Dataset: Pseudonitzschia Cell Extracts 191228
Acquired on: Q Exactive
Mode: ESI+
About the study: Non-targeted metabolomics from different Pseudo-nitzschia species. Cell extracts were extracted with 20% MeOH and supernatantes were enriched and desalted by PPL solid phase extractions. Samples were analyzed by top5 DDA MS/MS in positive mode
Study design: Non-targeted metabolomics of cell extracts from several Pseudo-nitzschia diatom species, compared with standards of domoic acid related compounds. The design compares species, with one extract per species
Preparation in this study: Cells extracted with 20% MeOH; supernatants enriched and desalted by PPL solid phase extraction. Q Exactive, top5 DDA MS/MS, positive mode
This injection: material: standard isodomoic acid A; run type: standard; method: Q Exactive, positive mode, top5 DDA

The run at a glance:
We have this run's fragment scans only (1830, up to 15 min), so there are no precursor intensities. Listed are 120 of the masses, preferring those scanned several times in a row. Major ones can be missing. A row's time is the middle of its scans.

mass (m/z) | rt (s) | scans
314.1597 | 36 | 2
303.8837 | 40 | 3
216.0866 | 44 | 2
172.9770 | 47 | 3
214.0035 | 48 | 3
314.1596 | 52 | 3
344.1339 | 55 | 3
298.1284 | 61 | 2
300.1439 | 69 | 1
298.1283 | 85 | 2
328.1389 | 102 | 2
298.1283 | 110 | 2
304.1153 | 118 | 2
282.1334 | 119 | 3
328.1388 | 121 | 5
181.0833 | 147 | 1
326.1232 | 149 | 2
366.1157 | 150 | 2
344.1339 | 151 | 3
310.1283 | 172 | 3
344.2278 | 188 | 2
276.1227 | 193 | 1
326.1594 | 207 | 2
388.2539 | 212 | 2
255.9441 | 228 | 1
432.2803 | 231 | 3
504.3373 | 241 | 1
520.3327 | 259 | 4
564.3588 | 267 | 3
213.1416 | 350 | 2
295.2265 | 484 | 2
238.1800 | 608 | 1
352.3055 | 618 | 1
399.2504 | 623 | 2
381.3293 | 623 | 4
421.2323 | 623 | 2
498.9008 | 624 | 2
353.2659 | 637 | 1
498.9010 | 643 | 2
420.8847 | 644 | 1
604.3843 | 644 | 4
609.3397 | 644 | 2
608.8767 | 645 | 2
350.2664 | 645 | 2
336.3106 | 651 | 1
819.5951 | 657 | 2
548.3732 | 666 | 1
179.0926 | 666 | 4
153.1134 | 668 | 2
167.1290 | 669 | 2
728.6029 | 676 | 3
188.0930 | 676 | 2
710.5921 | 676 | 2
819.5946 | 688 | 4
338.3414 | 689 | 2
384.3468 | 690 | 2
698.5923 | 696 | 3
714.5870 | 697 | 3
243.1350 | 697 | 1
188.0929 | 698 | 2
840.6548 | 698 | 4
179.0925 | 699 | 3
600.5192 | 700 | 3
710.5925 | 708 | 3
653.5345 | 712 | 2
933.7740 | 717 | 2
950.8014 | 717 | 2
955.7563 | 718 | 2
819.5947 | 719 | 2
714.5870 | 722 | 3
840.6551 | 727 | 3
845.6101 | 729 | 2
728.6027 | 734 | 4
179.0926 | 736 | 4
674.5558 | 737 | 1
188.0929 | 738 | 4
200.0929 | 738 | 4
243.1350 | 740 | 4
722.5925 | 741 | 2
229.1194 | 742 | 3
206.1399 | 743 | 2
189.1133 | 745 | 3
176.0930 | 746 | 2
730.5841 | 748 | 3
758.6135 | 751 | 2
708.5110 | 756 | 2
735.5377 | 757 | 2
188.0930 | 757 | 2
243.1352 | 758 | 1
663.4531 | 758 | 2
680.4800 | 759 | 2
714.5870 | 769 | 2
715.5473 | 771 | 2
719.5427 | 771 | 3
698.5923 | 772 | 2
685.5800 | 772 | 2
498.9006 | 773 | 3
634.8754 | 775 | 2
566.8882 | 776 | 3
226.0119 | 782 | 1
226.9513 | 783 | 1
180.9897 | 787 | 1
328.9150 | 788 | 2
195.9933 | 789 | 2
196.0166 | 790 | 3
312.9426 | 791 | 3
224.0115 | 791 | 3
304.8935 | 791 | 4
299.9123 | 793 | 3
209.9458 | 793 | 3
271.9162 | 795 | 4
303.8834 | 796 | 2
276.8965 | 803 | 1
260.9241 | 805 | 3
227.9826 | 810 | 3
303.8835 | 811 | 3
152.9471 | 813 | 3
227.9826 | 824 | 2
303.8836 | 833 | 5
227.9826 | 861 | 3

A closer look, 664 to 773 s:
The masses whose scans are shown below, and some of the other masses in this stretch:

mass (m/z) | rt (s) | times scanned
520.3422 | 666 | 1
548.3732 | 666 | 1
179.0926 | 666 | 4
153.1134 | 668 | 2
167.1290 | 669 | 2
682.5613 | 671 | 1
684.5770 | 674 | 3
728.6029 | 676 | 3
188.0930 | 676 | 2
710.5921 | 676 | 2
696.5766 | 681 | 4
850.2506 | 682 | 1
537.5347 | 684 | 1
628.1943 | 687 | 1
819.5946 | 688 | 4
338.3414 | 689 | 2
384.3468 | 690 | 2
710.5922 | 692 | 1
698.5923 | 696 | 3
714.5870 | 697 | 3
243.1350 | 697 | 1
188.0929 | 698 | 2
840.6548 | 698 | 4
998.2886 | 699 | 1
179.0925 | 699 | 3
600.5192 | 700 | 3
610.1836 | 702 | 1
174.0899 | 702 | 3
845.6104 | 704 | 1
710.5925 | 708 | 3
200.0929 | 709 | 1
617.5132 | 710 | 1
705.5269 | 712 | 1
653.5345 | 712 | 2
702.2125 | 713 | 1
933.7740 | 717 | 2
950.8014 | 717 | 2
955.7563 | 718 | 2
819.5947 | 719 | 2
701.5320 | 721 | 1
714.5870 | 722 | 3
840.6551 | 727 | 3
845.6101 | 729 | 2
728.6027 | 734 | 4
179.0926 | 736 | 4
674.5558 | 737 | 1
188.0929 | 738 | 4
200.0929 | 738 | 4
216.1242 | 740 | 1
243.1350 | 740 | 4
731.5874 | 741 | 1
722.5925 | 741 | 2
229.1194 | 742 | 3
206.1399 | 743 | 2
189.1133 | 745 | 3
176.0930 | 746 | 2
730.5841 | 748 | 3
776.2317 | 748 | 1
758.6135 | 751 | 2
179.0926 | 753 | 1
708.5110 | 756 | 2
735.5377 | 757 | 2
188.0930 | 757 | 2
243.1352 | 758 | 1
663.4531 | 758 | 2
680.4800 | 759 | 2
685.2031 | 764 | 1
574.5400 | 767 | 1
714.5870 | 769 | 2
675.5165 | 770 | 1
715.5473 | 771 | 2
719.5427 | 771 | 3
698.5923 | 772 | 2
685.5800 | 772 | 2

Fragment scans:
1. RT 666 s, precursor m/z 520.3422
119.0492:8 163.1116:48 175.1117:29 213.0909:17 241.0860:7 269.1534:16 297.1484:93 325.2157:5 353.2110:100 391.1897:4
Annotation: Likely formula C33H42O4 ([M+NH4]+, ion C33H46NO4+).
Peak assignments:
  297.1484 C19H21O3+
  269.1534 C18H21O2+
  241.0860 C15H13O3+
  213.0909 C14H13O2+
  175.1117 C12H15O+
  163.1116 C11H15O+
  119.0492 C8H7O+

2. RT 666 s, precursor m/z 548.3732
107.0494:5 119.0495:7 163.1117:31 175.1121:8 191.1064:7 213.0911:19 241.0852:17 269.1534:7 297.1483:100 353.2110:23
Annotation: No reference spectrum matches. No confident formula.

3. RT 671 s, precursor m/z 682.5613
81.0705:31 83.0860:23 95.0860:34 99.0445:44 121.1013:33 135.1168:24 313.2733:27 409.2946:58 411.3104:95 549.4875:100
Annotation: Ion formula probably C40H76NO7+.
Candidates for C40H72O7 [M+NH4]+, with the chance of each:
  CCCCCCCCC=CCCCCCCCC(=O)OCC(COC(=O)O)OC(=O)CCCCCCCC=CCCCCCCCC 0.10
  not listed 0.90
Peak assignments:
  135.1168 C10H15+
  121.1013 C9H13+
  99.0445 C5H7O2+
  95.0860 C7H11+
  83.0860 C6H11+
  81.0705 C6H9+

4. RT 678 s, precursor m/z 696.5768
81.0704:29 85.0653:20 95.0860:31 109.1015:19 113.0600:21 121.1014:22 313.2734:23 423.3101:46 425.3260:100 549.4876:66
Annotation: Ion formula probably C41H78NO7+. Class: Glycerolipids.
Peak assignments:
  549.4876 C35H65O4+
  121.1014 C9H13+
  113.0600 C6H9O2+
  109.1015 C8H13+
  95.0860 C7H11+
  85.0653 C5H9O+
  81.0704 C6H9+

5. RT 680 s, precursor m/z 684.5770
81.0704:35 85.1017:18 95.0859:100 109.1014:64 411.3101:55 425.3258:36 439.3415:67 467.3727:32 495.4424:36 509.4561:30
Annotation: Likely formula C40H74O7 ([M+NH4]+, ion C40H78NO7+).
Peak assignments:
  495.4424 C31H59O4+
  109.1014 C8H13+
  95.0859 C7H11+
  85.1017 C6H13+
  81.0704 C6H9+

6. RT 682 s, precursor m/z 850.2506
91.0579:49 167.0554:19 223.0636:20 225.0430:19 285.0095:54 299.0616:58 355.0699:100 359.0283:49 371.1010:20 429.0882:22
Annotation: Reads as siloxane background ion.

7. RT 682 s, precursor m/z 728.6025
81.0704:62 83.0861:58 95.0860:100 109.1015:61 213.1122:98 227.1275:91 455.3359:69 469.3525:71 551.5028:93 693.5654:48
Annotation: Likely formula C42H78O8 ([M+NH4]+, ion C42H82NO8+).
Peak assignments:
  469.3525 C27H49O6+
  227.1275 C12H19O4+
  213.1122 C11H17O4+
  109.1015 C8H13+
  95.0860 C7H11+
  83.0861 C6H11+
  81.0704 C6H9+

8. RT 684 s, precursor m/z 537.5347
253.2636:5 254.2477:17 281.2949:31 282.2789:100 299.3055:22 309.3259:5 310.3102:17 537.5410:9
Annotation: The ion is C34H69N2O2+.

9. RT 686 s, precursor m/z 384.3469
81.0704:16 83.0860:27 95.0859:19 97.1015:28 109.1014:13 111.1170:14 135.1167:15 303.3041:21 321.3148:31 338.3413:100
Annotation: Likely formula C23H45NO3 ([M+H]+, ion C23H46NO3+).
Candidates for C23H45NO3 [M+H]+, with the chance of each:
  23-amino-23-oxotricosanoic acid, NC(=O)CCCCCCCCCCCCCCCCCCCCCC(=O)O 0.14
  not listed 0.86
Peak assignments:
  135.1167 C10H15+
  111.1170 C8H15+
  109.1014 C8H13+
  97.1015 C7H13+
  95.0859 C7H11+
  83.0860 C6H11+
  81.0704 C6H9+

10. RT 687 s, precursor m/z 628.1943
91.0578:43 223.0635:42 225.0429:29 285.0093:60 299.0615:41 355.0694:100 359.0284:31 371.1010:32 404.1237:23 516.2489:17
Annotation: Reads as siloxane background ion.

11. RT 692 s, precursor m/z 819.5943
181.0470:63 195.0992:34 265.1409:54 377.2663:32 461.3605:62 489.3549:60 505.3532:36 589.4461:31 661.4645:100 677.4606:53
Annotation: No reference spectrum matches. No confident formula.

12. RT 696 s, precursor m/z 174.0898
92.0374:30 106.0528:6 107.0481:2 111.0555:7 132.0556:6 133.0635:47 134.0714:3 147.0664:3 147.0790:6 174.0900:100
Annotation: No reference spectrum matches. No confident formula. Losses from the precursor: HCN to 147.0790.

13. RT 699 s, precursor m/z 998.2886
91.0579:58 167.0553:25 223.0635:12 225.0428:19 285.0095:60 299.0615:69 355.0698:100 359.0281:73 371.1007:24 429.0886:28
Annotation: Reads as siloxane background ion.

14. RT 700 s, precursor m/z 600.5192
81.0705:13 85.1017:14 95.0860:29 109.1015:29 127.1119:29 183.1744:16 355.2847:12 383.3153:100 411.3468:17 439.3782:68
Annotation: triacylglycerol; TG 32:0; C35H66O6; [M+NH4]+.
Peak assignments:
  439.3782 C27H51O4+
  355.2847 C21H39O4+
  183.1744 C12H23O+
  127.1119 C8H15O+
  109.1015 C8H13+
  95.0860 C7H11+
  85.1017 C6H13+
  81.0705 C6H9+

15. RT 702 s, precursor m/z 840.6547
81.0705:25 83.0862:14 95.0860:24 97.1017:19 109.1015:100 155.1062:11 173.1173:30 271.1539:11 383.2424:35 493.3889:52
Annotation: Likely formula C48H86O10 ([M+NH4]+, ion C48H90NO10+).
Peak assignments:
  493.3889 C30H53O5+
  271.1539 C14H23O5+
  173.1173 C9H17O3+
  155.1062 C9H15O2+
  109.1015 C8H13+
  97.1017 C7H13+
  95.0860 C7H11+
  83.0862 C6H11+
  81.0705 C6H9+

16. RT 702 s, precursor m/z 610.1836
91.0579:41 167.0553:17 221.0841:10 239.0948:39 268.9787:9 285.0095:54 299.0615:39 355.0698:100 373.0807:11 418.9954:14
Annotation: Reads as siloxane background ion.

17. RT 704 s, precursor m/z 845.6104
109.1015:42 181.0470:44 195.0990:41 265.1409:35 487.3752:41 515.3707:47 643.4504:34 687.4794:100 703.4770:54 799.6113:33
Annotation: Ion formula probably C48H86NaO10+. Another ion of the same compound would help confirm this.

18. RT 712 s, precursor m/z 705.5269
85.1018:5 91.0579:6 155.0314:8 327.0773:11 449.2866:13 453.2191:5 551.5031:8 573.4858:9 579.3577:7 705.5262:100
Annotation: Ion formula probably C40H74NaO8+. Another ion of the same compound would help confirm this.

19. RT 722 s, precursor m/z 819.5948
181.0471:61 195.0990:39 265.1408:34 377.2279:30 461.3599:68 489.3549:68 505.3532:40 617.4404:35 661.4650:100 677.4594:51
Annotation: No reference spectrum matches. No confident formula.

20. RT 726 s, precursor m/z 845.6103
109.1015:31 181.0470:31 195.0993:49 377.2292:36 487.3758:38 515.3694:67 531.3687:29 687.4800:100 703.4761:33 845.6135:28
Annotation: Ion formula probably C48H86NaO10+. Another ion of the same compound would help confirm this.

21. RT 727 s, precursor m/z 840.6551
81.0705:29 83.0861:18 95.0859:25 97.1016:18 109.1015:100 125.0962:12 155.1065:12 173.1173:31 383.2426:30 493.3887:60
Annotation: Likely formula C48H86O10 ([M+NH4]+, ion C48H90NO10+).
Peak assignments:
  493.3887 C30H53O5+
  173.1173 C9H17O3+
  155.1065 C9H15O2+
  125.0962 C8H13O+
  109.1015 C8H13+
  97.1016 C7H13+
  95.0859 C7H11+
  83.0861 C6H11+
  81.0705 C6H9+

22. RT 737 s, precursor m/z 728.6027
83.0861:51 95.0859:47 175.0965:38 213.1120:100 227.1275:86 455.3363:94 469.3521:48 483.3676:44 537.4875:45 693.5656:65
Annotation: Likely formula C42H78O8 ([M+NH4]+, ion C42H82NO8+). Class: Glycerolipids.
Peak assignments:
  227.1275 C12H19O4+
  213.1120 C11H17O4+
  175.0965 C8H15O4+
  95.0859 C7H11+
  83.0861 C6H11+

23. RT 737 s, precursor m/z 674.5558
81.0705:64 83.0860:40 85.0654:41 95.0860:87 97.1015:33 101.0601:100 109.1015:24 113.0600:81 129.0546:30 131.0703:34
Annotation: Ion formula probably C38H76NO8+. Another ion of the same compound would help confirm this.
Peak assignments:
  131.0703 C6H11O3+
  129.0546 C6H9O3+
  113.0600 C6H9O2+
  109.1015 C8H13+
  101.0601 C5H9O2+
  97.1015 C7H13+
  95.0860 C7H11+
  85.0654 C5H9O+
  83.0860 C6H11+
  81.0705 C6H9+

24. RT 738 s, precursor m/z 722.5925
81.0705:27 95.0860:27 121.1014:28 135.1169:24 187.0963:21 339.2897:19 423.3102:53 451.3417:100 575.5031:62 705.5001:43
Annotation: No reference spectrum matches. No confident formula.

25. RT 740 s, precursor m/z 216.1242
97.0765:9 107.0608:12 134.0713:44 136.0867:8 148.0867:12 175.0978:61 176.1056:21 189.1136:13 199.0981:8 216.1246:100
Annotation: The ion is C11H14N5+.
Peak assignments:
  216.1246 C11H14N5+ (precursor)
  199.0981 C11H11N4+ (NH3 lost)
  189.1136 C10H13N4+ (HCN lost)
  176.1056 C9H12N4+•
  175.0978 C9H11N4+ (C2H3N lost)
  148.0867 C8H10N3+ (C3H4N2 lost)
  136.0867 C7H10N3+ (C4H4N2 lost)
  134.0713 C7H8N3+ (C4H6N2 lost)
  107.0608 C6H7N2+
  97.0765 C5H9N2+

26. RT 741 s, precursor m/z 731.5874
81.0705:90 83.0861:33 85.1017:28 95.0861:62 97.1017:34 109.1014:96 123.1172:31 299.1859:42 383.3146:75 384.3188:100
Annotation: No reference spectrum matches. No confident formula.

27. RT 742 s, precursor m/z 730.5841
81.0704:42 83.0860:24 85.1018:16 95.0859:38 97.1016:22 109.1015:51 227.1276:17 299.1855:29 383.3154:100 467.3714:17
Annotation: Ion formula probably C41H80NO9+. Another ion of the same compound would help confirm this.
Peak assignments:
  299.1855 C16H27O5+
  227.1276 C12H19O4+
  109.1015 C8H13+
  97.1016 C7H13+
  95.0859 C7H11+
  85.1018 C6H13+
  83.0860 C6H11+
  81.0704 C6H9+

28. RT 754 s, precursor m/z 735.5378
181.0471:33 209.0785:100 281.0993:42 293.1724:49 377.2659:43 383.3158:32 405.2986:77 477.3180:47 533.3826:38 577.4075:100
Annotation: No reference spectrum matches. No confident formula.

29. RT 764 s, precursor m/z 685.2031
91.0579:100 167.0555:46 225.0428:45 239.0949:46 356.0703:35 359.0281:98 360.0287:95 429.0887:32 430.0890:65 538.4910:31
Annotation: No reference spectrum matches. No confident formula.

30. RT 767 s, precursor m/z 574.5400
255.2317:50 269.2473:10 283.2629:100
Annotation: Likely formula C34H68O5 ([M+NH4]+, ion C34H72NO5+). Class: Fatty Acyls.
Candidates for C34H68O5 [M+NH4]+, with the chance of each:
  2-[2-(2-tetradecoxyethoxy)ethoxy]ethyl tetradecanoate, CCCCCCCCCCCCCCOCCOCCOCCOC(=O)CCCCCCCCCCCCC 0.22
  2-[2-(2-dodecoxyethoxy)ethoxy]ethyl hexadecanoate, CCCCCCCCCCCCCCCC(=O)OCCOCCOCCOCCCCCCCCCCCC 0.13
  CCCCCCCCCCCCCCCCCCCCCCCCCCCC(=O)OCCOCCOCCO (in silico) 0.09
  not listed 0.56
Peak assignments:
  283.2629 C18H35O2+
  269.2473 C17H33O2+
  255.2317 C16H31O2+

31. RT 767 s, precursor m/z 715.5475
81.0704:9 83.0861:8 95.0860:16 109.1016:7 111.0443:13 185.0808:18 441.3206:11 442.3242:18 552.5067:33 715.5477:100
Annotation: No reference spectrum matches. No confident formula.

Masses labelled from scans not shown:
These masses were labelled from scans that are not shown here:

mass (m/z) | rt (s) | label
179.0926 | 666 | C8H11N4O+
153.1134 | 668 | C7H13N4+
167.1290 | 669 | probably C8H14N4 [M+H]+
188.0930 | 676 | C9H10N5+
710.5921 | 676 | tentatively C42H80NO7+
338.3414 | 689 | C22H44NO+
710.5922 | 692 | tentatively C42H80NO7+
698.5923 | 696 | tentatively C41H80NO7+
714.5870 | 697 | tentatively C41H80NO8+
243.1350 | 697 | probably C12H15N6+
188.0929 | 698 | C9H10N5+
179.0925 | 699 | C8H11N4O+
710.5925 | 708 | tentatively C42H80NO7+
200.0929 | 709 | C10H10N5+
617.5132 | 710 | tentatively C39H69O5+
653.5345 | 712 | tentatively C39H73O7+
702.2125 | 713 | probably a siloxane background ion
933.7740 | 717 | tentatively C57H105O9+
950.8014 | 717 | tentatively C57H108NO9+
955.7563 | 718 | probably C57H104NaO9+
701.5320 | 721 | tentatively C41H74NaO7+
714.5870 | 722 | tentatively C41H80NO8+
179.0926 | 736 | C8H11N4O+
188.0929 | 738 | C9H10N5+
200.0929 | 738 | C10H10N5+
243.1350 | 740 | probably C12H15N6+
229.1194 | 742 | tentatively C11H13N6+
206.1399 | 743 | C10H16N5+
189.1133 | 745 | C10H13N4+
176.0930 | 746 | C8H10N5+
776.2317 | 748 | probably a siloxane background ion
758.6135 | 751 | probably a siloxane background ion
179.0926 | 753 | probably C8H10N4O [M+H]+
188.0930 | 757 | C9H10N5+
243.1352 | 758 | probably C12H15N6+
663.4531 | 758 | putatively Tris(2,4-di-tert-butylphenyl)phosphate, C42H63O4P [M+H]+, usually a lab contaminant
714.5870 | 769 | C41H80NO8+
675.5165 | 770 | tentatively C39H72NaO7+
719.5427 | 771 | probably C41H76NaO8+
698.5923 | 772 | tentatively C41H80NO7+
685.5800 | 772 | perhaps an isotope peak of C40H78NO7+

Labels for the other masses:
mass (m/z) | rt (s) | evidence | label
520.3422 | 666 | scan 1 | probably C33H42O4 [M+NH4]+
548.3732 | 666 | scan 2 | unknown
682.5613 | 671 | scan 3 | tentatively C40H76NO7+
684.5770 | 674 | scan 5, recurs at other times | probably C40H74O7 [M+NH4]+ (perhaps background, or a peak's tail)
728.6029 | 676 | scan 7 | probably C42H78O8 [M+NH4]+
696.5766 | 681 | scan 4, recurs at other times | tentatively C41H78NO7+ (perhaps background, or a peak's tail)
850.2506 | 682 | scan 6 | probably a siloxane background ion
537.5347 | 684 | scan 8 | probably C34H69N2O2+
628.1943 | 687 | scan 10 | probably a siloxane background ion
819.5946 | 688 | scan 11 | unknown
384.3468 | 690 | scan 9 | probably C23H45NO3 [M+H]+
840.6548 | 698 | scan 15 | probably C48H86O10 [M+NH4]+
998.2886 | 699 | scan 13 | probably a siloxane background ion
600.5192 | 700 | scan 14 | TG 32:0, C35H66O6 [M+NH4]+
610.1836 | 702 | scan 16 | probably a siloxane background ion
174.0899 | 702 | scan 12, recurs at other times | unknown (perhaps background, or a peak's tail)
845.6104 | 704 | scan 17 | tentatively C48H86NaO10+
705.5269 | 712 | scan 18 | tentatively C40H74NaO8+
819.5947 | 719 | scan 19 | unknown
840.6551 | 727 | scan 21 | probably C48H86O10 [M+NH4]+
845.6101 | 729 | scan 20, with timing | probably [M+Na]+ of the molecule that gives 840.6551 (C48H86O10)
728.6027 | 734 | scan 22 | probably C42H78O8 [M+NH4]+
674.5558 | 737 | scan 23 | tentatively C38H76NO8+
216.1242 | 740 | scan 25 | C11H14N5+
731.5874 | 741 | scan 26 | unknown
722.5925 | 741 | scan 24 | unknown
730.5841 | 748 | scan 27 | tentatively C41H80NO9+
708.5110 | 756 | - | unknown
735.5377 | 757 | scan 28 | unknown
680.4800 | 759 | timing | probably [M+NH4]+ of the molecule that gives 663.4531 (putatively Tris(2,4-di-tert-butylphenyl)phosphate), usually a lab contaminant
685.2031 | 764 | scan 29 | unknown
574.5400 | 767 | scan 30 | probably C34H68O5 [M+NH4]+
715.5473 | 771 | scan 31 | unknown

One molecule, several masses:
- At 727 s, 2 masses probably come from one molecule, C48H86O10: 840.6551 [M+NH4]+ and 845.6101 [M+Na]+.
- At 758 s, 2 masses probably come from one molecule, putatively Tris(2,4-di-tert-butylphenyl)phosphate (C42H63O4P), usually a lab contaminant: 663.4531 [M+H]+ and 680.4800 [M+NH4]+.